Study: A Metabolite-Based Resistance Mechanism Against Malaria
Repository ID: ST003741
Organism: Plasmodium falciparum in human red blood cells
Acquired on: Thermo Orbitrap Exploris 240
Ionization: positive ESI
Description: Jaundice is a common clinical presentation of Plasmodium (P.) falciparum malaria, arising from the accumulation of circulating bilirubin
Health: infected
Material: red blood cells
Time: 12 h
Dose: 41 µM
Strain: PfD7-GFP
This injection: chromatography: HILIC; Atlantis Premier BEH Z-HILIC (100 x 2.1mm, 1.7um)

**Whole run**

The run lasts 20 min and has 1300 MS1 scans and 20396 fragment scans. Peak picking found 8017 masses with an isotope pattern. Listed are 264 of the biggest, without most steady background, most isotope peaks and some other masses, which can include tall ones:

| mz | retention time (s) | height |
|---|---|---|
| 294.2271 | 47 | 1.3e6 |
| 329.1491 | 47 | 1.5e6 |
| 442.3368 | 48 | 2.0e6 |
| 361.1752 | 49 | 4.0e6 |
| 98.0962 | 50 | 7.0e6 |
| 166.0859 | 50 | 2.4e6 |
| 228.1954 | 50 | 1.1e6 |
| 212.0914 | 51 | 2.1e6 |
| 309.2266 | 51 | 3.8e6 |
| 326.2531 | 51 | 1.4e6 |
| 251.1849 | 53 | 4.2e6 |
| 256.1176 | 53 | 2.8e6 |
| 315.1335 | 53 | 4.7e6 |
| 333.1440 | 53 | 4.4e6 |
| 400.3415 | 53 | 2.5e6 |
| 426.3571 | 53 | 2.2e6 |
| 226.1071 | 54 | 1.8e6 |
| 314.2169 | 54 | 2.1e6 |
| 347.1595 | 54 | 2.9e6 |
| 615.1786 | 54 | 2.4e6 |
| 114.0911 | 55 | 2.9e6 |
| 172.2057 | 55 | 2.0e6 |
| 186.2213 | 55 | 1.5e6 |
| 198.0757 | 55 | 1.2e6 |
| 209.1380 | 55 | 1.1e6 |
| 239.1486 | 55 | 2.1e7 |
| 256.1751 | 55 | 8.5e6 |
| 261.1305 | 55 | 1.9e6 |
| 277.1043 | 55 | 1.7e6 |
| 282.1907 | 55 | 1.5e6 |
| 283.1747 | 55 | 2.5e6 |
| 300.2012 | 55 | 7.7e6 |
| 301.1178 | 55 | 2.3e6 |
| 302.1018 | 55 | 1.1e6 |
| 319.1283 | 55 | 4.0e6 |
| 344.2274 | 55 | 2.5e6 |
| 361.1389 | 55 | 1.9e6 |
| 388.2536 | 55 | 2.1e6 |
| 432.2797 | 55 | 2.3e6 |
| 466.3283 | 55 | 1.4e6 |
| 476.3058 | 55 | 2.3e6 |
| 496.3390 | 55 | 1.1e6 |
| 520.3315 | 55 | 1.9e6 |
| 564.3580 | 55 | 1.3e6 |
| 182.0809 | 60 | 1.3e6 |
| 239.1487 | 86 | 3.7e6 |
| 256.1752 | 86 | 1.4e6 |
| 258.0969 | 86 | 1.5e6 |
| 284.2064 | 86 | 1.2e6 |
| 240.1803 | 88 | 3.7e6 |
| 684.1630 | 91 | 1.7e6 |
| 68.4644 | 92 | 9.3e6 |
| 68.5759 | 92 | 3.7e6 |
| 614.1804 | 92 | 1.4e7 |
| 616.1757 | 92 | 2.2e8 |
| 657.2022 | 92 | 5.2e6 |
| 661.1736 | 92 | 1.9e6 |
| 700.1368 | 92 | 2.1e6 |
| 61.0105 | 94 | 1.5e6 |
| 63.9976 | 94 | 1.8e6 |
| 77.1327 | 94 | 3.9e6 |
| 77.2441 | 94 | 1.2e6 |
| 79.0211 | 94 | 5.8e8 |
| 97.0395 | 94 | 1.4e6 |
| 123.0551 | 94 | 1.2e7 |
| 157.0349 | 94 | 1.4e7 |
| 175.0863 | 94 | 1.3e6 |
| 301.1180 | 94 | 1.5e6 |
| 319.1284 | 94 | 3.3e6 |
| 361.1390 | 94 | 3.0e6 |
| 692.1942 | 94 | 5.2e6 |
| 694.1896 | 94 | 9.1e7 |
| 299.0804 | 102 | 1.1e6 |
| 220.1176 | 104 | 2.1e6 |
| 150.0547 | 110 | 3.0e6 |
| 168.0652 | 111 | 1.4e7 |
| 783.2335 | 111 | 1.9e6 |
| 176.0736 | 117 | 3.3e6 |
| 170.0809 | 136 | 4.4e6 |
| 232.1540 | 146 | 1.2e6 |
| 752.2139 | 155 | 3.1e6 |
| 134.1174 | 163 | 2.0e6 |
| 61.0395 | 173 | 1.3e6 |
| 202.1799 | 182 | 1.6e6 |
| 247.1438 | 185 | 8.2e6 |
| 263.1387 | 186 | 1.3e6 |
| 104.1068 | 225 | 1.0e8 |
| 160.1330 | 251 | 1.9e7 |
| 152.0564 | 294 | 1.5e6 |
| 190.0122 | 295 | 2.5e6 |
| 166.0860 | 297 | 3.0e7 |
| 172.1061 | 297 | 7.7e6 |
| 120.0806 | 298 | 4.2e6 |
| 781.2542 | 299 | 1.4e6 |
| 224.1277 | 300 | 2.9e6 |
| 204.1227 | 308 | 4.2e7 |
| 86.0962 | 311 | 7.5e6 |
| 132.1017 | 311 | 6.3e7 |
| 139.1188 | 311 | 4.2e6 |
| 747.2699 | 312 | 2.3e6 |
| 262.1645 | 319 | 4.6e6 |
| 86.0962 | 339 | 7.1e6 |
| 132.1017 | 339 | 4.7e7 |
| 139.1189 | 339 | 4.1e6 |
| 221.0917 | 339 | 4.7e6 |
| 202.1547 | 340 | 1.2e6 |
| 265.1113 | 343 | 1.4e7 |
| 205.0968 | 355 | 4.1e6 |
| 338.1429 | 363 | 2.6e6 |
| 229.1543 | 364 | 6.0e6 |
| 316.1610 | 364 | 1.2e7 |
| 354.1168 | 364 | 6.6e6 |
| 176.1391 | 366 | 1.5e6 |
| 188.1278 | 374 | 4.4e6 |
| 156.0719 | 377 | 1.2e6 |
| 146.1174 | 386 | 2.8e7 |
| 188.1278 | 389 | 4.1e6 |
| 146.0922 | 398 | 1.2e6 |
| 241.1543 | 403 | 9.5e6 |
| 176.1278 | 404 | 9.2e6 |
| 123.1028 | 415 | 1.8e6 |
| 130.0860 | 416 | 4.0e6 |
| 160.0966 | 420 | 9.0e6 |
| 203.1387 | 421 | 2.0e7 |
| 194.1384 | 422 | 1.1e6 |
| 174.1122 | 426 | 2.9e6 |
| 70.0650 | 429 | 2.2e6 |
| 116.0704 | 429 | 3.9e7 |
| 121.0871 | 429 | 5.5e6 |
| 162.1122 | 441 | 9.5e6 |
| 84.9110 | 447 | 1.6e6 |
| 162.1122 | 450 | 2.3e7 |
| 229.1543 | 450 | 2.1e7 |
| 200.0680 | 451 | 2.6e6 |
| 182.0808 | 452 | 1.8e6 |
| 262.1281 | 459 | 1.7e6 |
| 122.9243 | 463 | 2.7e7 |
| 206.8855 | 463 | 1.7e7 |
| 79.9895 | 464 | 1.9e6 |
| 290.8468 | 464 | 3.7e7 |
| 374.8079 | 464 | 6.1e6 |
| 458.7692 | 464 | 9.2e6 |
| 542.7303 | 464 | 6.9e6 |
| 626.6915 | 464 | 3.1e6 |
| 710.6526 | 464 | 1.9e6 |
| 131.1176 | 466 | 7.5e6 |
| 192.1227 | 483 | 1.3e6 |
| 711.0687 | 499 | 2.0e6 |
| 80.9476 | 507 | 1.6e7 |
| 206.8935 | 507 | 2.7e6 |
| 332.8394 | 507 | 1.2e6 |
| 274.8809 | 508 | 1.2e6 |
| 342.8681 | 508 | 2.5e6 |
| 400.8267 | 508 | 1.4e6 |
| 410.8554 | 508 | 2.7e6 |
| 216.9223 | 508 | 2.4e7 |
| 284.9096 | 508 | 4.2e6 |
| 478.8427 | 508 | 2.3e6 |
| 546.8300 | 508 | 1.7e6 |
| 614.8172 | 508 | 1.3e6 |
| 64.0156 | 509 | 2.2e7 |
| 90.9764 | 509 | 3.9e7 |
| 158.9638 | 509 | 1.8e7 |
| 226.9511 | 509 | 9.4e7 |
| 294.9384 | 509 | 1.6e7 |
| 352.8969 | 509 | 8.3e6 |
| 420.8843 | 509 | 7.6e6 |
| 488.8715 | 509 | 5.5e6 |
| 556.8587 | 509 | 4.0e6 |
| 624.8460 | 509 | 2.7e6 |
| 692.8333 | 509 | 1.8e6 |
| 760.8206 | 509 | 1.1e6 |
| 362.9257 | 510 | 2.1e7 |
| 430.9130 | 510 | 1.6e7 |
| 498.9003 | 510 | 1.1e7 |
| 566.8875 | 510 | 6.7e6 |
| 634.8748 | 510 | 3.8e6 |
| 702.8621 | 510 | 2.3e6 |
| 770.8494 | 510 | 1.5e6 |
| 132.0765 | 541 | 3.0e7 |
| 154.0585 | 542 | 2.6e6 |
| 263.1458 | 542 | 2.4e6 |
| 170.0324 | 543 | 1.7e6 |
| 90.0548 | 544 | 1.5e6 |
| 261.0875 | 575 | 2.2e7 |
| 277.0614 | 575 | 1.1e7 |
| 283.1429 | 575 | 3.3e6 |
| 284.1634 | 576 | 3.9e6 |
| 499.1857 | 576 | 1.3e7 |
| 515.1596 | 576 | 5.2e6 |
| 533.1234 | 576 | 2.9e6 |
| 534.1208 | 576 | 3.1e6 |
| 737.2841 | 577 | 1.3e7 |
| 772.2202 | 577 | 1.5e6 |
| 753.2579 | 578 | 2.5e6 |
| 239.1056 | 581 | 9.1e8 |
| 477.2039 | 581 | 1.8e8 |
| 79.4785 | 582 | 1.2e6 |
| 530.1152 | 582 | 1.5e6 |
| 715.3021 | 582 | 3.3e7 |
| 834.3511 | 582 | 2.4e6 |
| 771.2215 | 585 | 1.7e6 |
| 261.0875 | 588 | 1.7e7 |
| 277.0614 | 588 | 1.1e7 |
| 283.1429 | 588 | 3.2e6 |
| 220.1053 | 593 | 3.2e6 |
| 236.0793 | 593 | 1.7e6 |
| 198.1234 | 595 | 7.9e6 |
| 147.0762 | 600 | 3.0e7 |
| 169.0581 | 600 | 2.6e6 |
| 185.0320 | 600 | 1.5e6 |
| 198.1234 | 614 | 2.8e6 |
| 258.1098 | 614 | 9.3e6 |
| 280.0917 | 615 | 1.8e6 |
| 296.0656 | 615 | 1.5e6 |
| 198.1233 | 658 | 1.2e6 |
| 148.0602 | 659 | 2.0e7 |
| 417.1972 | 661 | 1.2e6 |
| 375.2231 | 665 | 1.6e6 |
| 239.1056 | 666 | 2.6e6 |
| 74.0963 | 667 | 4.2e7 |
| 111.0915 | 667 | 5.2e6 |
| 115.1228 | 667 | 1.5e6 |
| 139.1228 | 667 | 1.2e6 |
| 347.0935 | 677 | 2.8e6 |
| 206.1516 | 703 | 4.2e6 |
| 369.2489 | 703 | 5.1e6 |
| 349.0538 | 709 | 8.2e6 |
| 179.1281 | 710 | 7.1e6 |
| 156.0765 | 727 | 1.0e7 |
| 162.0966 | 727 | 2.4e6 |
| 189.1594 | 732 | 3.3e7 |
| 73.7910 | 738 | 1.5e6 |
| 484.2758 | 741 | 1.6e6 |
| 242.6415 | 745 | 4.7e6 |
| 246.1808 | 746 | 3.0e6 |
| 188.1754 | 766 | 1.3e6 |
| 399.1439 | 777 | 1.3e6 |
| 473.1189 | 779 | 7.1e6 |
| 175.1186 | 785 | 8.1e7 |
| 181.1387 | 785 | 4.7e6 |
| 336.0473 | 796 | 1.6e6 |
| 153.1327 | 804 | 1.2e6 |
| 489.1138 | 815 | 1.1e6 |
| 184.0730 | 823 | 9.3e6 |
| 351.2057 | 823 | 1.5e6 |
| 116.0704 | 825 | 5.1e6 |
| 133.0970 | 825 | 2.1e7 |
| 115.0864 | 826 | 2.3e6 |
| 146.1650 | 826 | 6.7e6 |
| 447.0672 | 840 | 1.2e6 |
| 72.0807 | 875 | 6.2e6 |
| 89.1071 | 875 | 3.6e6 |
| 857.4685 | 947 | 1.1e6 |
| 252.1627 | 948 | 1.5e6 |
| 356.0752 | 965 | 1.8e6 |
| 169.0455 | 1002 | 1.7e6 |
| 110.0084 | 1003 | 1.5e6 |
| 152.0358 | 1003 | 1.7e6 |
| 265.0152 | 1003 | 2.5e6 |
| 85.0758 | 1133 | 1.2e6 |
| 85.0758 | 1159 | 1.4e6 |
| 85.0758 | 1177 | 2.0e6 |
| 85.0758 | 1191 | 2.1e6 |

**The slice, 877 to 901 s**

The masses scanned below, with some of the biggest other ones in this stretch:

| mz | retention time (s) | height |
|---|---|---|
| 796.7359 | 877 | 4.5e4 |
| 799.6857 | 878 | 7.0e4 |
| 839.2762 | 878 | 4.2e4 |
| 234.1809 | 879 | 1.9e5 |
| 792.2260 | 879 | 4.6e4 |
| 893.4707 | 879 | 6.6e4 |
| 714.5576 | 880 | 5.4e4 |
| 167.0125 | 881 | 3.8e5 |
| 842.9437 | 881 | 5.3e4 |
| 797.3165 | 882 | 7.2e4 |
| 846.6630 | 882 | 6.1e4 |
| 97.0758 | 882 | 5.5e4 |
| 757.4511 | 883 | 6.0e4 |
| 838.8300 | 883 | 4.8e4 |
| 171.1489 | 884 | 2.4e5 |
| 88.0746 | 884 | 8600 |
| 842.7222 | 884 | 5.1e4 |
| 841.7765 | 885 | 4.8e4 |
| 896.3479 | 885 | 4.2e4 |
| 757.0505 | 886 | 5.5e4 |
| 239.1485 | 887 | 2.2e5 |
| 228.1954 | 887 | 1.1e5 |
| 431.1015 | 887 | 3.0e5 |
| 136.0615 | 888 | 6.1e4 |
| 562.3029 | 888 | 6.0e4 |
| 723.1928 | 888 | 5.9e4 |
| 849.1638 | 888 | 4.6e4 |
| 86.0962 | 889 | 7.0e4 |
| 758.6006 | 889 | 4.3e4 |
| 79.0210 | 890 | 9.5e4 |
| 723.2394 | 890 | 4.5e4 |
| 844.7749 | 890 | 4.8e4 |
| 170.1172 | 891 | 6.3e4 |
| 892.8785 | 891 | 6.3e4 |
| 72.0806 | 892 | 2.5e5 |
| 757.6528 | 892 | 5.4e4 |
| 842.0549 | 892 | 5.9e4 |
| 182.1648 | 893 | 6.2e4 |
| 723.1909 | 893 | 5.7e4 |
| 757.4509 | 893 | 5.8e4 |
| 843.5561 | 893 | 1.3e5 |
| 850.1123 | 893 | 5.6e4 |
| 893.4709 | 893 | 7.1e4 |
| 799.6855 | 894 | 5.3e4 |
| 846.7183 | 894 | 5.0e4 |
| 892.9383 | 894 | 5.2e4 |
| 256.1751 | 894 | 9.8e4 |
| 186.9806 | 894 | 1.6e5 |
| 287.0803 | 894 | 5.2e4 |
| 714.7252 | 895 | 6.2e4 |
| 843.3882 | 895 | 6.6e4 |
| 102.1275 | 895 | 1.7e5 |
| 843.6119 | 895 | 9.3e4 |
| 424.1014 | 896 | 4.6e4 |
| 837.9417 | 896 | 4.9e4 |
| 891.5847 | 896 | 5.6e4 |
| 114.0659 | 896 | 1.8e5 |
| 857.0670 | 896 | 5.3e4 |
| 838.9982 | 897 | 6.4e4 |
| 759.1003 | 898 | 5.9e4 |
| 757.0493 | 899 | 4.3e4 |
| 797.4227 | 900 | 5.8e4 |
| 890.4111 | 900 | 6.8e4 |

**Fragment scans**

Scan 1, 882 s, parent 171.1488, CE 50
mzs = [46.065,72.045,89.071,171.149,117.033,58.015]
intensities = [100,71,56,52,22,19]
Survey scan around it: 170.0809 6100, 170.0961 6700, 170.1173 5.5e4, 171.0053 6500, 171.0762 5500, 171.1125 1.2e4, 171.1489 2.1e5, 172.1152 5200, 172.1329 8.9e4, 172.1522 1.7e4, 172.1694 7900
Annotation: Ion C9H19N2O+, likely [M+H]+ of C9H18N2O; structure open. Confidence 0.89. Class: Organic carbonic acids and derivatives.
Structure candidates for C9H18N2O [M+H]+, most likely first: 3-Cyclohexyl-1,1-dimethylurea, CN(C)C(=O)NC1CCCCC1 (0.08) | 1-Cyclohexyl-3-ethylurea, CCNC(=O)NC1CCCCC1 (0.04) | none of these (0.88)
Annotated peaks: 171.149 precursor | 89.071 C3H9N2O+ loss of C6H10 | 72.045 C3H6NO+ loss of C6H13N | 46.065 C2H8N+ loss of C7H11NO

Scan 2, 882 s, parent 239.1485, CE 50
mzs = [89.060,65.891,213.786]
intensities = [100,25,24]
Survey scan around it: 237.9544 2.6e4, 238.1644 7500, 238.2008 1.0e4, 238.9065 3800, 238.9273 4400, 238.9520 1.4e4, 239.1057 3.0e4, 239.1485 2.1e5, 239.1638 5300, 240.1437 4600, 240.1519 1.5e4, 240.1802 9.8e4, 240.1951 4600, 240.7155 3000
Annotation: Tentatively pentaethylene glycol, OCCOCCOCCOCCOCCO (C10H22O6, [M+H]+). Confidence 0.52.
Structure candidates for C10H22O6 [M+H]+, most likely first: pentaethylene glycol, OCCOCCOCCOCCOCCO (0.52) | none of these (0.48)
Annotated peaks: 89.060 C4H9O2+ loss of C6H14O4

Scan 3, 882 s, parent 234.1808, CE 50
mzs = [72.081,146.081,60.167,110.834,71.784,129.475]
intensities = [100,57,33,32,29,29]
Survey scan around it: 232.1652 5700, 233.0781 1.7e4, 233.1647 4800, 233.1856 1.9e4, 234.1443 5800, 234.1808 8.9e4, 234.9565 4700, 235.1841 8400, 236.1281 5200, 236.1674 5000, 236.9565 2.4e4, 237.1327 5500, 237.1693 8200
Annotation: Ion formula probably C10H24N3O3+. Confidence 0.57. Class: Carboxylic acids and derivatives.
Annotated peaks: 146.081 C6H12NO3+ loss of C4H12N2 | 72.081 C4H10N+ loss of C6H14N2O3

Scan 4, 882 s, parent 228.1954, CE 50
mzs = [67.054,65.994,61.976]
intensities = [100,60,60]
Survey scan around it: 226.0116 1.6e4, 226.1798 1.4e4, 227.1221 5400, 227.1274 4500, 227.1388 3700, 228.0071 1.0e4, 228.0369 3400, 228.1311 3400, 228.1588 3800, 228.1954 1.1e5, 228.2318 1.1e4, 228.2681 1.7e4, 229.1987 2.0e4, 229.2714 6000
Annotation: The ion is C13H26NO2+.

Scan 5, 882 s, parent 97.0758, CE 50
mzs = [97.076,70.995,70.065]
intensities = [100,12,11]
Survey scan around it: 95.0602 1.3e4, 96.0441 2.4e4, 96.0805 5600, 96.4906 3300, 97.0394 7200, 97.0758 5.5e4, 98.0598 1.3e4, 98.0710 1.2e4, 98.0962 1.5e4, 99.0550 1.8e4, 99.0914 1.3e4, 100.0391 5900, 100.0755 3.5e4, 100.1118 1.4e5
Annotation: The ion is C5H9N2+. A better scan would help confirm this.

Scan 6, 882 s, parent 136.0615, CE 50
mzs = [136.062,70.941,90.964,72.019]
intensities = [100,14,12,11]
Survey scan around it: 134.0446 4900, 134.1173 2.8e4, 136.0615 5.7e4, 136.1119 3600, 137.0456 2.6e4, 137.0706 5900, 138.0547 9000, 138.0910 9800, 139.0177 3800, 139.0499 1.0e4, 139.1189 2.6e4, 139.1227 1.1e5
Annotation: Ion formula probably C5H6N5+.

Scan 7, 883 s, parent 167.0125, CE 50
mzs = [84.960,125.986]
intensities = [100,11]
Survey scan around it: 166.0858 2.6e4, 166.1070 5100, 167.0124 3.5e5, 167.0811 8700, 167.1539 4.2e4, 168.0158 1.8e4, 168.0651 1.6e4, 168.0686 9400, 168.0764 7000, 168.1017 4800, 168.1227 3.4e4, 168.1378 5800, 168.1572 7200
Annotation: Likely calcium adduct ion: CaC5H7N2O2+. A better scan would help confirm this. Confidence 0.87.

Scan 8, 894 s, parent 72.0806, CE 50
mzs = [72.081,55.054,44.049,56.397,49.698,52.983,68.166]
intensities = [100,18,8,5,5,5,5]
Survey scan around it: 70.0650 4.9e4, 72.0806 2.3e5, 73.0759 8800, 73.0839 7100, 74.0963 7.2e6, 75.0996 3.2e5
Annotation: Ion C4H10N+, likely [M+H]+ of C4H9N; structure open. Confidence 0.86.
Structure candidates for C4H9N [M+H]+, most likely first: Pyrrolidine, C1CCNC1 (0.18) | none of these (0.82)
Annotated peaks: 72.081 precursor | 55.054 C4H7+ loss of NH3 | 44.049 C2H6N+ loss of C2H4

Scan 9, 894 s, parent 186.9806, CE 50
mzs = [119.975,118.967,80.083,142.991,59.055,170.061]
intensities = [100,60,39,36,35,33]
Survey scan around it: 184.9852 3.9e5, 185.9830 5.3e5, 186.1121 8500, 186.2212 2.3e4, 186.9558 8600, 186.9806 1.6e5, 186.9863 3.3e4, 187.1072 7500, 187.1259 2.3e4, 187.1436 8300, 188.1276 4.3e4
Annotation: Reads as inorganic or metal-containing ion. A better scan would help confirm this. Confidence 0.78.

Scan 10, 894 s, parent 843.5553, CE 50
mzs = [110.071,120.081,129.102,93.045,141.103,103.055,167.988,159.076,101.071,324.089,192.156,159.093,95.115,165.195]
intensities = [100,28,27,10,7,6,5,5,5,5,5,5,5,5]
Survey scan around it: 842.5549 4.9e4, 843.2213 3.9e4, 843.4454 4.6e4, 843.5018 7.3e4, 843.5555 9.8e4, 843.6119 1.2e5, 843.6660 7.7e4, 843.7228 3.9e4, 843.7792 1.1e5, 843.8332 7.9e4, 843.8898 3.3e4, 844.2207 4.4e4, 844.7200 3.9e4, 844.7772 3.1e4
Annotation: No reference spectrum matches. Formula: undetermined. The spectrum may be mixed.

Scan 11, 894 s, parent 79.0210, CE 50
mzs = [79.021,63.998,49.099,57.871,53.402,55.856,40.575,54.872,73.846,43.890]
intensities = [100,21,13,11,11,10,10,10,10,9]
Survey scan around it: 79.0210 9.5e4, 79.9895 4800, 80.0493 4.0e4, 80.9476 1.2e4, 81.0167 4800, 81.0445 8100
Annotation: The ion is C2H7OS+. A better scan would help confirm this.

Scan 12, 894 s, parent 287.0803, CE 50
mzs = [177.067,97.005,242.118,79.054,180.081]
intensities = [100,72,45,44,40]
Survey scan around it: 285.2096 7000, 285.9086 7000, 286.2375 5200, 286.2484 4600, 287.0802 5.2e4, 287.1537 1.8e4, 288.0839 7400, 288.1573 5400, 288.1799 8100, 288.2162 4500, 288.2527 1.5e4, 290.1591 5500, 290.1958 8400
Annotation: Ion formula probably C9H21O6P2+. A better scan would help confirm this. Confidence 0.70.
Structure candidates for C9H20O6P2 [M+H]+, most likely first: CCC1(COP(C)(=O)OC)COP(C)(=O)OC1 (0.33) | none of these (0.67)
Annotated peaks: 177.067 C7H14O3P+ loss of C2H7O3P | 97.005 CH6O3P+ loss of C8H15O3P | 79.054 C6H7+

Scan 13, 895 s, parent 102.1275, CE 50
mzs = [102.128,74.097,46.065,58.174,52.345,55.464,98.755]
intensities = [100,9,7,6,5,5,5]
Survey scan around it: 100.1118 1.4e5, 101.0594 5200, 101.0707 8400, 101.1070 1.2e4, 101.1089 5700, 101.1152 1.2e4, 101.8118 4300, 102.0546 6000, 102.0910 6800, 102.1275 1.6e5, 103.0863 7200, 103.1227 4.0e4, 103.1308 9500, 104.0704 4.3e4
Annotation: The ion is C6H16N+. A better scan would help confirm this.

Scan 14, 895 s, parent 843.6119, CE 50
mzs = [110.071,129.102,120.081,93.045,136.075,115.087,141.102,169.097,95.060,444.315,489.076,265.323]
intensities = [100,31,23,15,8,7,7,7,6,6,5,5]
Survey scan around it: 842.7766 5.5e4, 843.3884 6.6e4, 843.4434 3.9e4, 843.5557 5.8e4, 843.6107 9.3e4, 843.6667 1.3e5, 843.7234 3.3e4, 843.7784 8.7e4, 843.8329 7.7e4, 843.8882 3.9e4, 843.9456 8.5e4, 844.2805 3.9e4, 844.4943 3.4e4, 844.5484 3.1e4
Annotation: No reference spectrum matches. Formula: undetermined. The spectrum may be mixed.

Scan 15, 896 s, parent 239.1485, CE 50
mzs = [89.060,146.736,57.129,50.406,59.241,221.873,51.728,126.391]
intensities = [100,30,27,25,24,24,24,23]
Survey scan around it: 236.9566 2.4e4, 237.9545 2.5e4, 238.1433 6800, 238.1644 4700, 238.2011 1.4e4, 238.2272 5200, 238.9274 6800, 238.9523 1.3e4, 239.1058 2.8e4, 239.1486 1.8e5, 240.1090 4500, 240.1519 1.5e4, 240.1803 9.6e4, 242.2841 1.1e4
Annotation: The ion is C10H23O6+. A better scan would help confirm this. Some main peaks are unassigned, so the spectrum may be mixed.

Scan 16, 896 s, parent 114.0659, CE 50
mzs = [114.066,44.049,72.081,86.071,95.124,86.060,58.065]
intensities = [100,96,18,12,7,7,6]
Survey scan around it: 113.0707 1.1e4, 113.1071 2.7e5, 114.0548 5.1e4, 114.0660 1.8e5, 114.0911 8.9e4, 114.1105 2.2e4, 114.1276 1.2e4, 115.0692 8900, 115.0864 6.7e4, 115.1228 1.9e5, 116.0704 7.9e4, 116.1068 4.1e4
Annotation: Likely Creatinine, CN1CC(=O)NC1=N (C4H7N3O, [M+H]+). Confidence 0.87. Class: Carboxylic acids and derivatives.
Structure candidates for C4H7N3O [M+H]+, most likely first: Creatinine, CN1CC(=O)NC1=N (0.87) | none of these (0.13)
Annotated peaks: 114.066 precursor | 86.071 C3H8N3+ loss of CO | 58.065 C3H8N+ loss of CN2O | 44.049 C2H6N+ loss of C2H2N2O

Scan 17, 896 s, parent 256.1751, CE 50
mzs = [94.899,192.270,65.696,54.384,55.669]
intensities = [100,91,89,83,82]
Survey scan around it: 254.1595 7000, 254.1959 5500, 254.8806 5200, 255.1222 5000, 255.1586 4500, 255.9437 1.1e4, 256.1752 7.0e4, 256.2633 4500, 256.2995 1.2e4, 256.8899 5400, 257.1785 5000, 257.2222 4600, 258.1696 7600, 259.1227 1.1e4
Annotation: Ion formula probably C10H26NO6+. This ion alone may not settle the call. Some main peaks are unassigned, so the spectrum may be mixed.

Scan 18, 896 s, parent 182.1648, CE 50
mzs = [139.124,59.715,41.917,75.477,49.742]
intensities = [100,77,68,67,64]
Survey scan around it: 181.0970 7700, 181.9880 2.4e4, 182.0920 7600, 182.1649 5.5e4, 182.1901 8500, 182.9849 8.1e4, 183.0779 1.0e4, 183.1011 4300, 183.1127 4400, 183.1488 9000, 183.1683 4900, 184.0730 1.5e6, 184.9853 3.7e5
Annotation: The ion is C10H20N3+. A better scan would help confirm this. Some main peaks are unassigned, so the spectrum may be mixed.

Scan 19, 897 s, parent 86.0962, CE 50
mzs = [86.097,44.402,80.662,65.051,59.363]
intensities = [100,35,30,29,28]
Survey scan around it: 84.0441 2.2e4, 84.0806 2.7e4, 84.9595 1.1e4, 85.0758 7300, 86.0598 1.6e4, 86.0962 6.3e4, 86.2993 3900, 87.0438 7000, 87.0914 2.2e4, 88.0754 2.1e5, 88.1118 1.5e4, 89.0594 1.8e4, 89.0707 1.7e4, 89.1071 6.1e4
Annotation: The ion is C5H12N+. A better scan would help confirm this.

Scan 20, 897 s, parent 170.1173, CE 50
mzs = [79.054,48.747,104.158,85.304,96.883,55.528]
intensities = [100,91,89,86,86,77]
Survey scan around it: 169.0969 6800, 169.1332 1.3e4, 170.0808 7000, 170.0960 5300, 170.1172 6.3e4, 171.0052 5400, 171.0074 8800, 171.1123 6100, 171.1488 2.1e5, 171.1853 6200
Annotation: The ion is C9H16NO2+. A better scan would help confirm this. Some main peaks are unassigned, so the spectrum may be mixed.

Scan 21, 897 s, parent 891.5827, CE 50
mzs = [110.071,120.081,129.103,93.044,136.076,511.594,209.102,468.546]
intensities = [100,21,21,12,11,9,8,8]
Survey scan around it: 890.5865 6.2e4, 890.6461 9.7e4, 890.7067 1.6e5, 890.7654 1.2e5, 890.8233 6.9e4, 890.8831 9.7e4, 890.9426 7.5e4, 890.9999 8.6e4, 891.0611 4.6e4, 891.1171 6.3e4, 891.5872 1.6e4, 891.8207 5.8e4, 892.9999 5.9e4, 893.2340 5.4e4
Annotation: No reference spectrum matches. Formula: undetermined. The spectrum may be mixed.

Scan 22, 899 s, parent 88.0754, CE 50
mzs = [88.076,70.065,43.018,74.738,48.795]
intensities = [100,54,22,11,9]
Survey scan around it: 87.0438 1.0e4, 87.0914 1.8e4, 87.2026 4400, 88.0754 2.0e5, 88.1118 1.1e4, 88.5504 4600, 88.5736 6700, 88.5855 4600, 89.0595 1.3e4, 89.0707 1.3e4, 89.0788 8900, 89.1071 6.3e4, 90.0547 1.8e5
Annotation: Ion C4H10NO+, likely [M+H]+ of C4H9NO; structure open. Confidence 0.88.
Structure candidates for C4H9NO [M+H]+, most likely first: Dimethylacetamide, CC(=O)N(C)C (0.12) | 3-aminobutan-2-one, CC(=O)C(C)N (0.07) | pyrrolidin-3-ol, OC1CCNC1 (0.04) | 2-(1-Aziridinyl)ethanol, OCCN1CC1 (0.03) | none of these (0.74)
Annotated peaks: 88.076 precursor | 70.065 C4H8N+ loss of H2O | 43.018 C2H3O+ loss of C2H7N

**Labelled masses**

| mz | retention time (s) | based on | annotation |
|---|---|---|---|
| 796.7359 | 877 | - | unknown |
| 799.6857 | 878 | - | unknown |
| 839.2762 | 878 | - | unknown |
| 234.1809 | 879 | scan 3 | tentatively C10H24N3O3+ |
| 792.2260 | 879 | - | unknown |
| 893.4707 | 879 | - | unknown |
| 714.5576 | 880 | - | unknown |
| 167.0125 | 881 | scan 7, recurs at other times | probably a calcium adduct ion (perhaps background, or a peak's tail) |
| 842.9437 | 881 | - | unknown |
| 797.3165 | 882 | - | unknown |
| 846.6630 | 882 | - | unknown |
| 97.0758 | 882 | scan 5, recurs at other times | probably C5H9N2+ (perhaps background, or a peak's tail) |
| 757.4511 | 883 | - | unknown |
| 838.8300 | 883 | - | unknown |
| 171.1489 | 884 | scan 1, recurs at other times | probably C9H18N2O [M+H]+ (perhaps background, or a peak's tail) |
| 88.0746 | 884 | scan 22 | probably C4H9NO [M+H]+ |
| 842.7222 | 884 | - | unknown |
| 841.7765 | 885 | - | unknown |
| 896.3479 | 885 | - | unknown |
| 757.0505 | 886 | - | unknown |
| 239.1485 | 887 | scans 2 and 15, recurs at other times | tentatively pentaethylene glycol, C10H22O6 [M+H]+, usually a lab contaminant (perhaps background, or a peak's tail) |
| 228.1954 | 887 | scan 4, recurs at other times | probably C13H26NO2+ (perhaps background, or a peak's tail) |
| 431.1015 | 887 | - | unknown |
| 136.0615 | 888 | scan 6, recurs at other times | tentatively C5H6N5+ (perhaps background, or a peak's tail) |
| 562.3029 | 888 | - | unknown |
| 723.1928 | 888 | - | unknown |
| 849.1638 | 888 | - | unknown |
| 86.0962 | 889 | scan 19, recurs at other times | probably C5H12N+ (perhaps background, or a peak's tail) |
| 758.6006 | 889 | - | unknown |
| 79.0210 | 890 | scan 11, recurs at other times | probably C2H7OS+ (perhaps background, or a peak's tail) |
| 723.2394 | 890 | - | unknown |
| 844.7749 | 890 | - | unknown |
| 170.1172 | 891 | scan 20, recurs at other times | probably C9H16NO2+ (the spectrum may be mixed) (perhaps background, or a peak's tail) |
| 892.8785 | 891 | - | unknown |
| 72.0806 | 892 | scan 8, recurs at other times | probably C4H9N [M+H]+ (perhaps background, or a peak's tail) |
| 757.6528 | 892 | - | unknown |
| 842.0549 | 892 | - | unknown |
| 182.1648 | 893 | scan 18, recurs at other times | probably C10H20N3+ (the spectrum may be mixed) (perhaps background, or a peak's tail) |
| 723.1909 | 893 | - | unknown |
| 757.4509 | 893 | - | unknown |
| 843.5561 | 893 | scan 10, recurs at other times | unknown (perhaps background, or a peak's tail) |
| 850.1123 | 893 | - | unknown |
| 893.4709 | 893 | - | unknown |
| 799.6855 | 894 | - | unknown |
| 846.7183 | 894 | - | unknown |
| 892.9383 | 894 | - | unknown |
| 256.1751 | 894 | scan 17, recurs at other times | tentatively C10H26NO6+ (the spectrum may be mixed) (perhaps background, or a peak's tail) |
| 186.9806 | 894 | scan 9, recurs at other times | probably an inorganic or metal-containing ion (perhaps background, or a peak's tail) |
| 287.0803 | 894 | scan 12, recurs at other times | tentatively C9H21O6P2+ (perhaps background, or a peak's tail) |
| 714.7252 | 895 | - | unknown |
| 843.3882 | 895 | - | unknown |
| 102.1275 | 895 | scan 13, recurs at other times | probably C6H16N+ (perhaps background, or a peak's tail) |
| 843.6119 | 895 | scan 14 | unknown |
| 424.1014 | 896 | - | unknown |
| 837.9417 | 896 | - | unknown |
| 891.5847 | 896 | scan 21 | unknown |
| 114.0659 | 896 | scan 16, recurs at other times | likely Creatinine, C4H7N3O [M+H]+ (perhaps background, or a peak's tail) |
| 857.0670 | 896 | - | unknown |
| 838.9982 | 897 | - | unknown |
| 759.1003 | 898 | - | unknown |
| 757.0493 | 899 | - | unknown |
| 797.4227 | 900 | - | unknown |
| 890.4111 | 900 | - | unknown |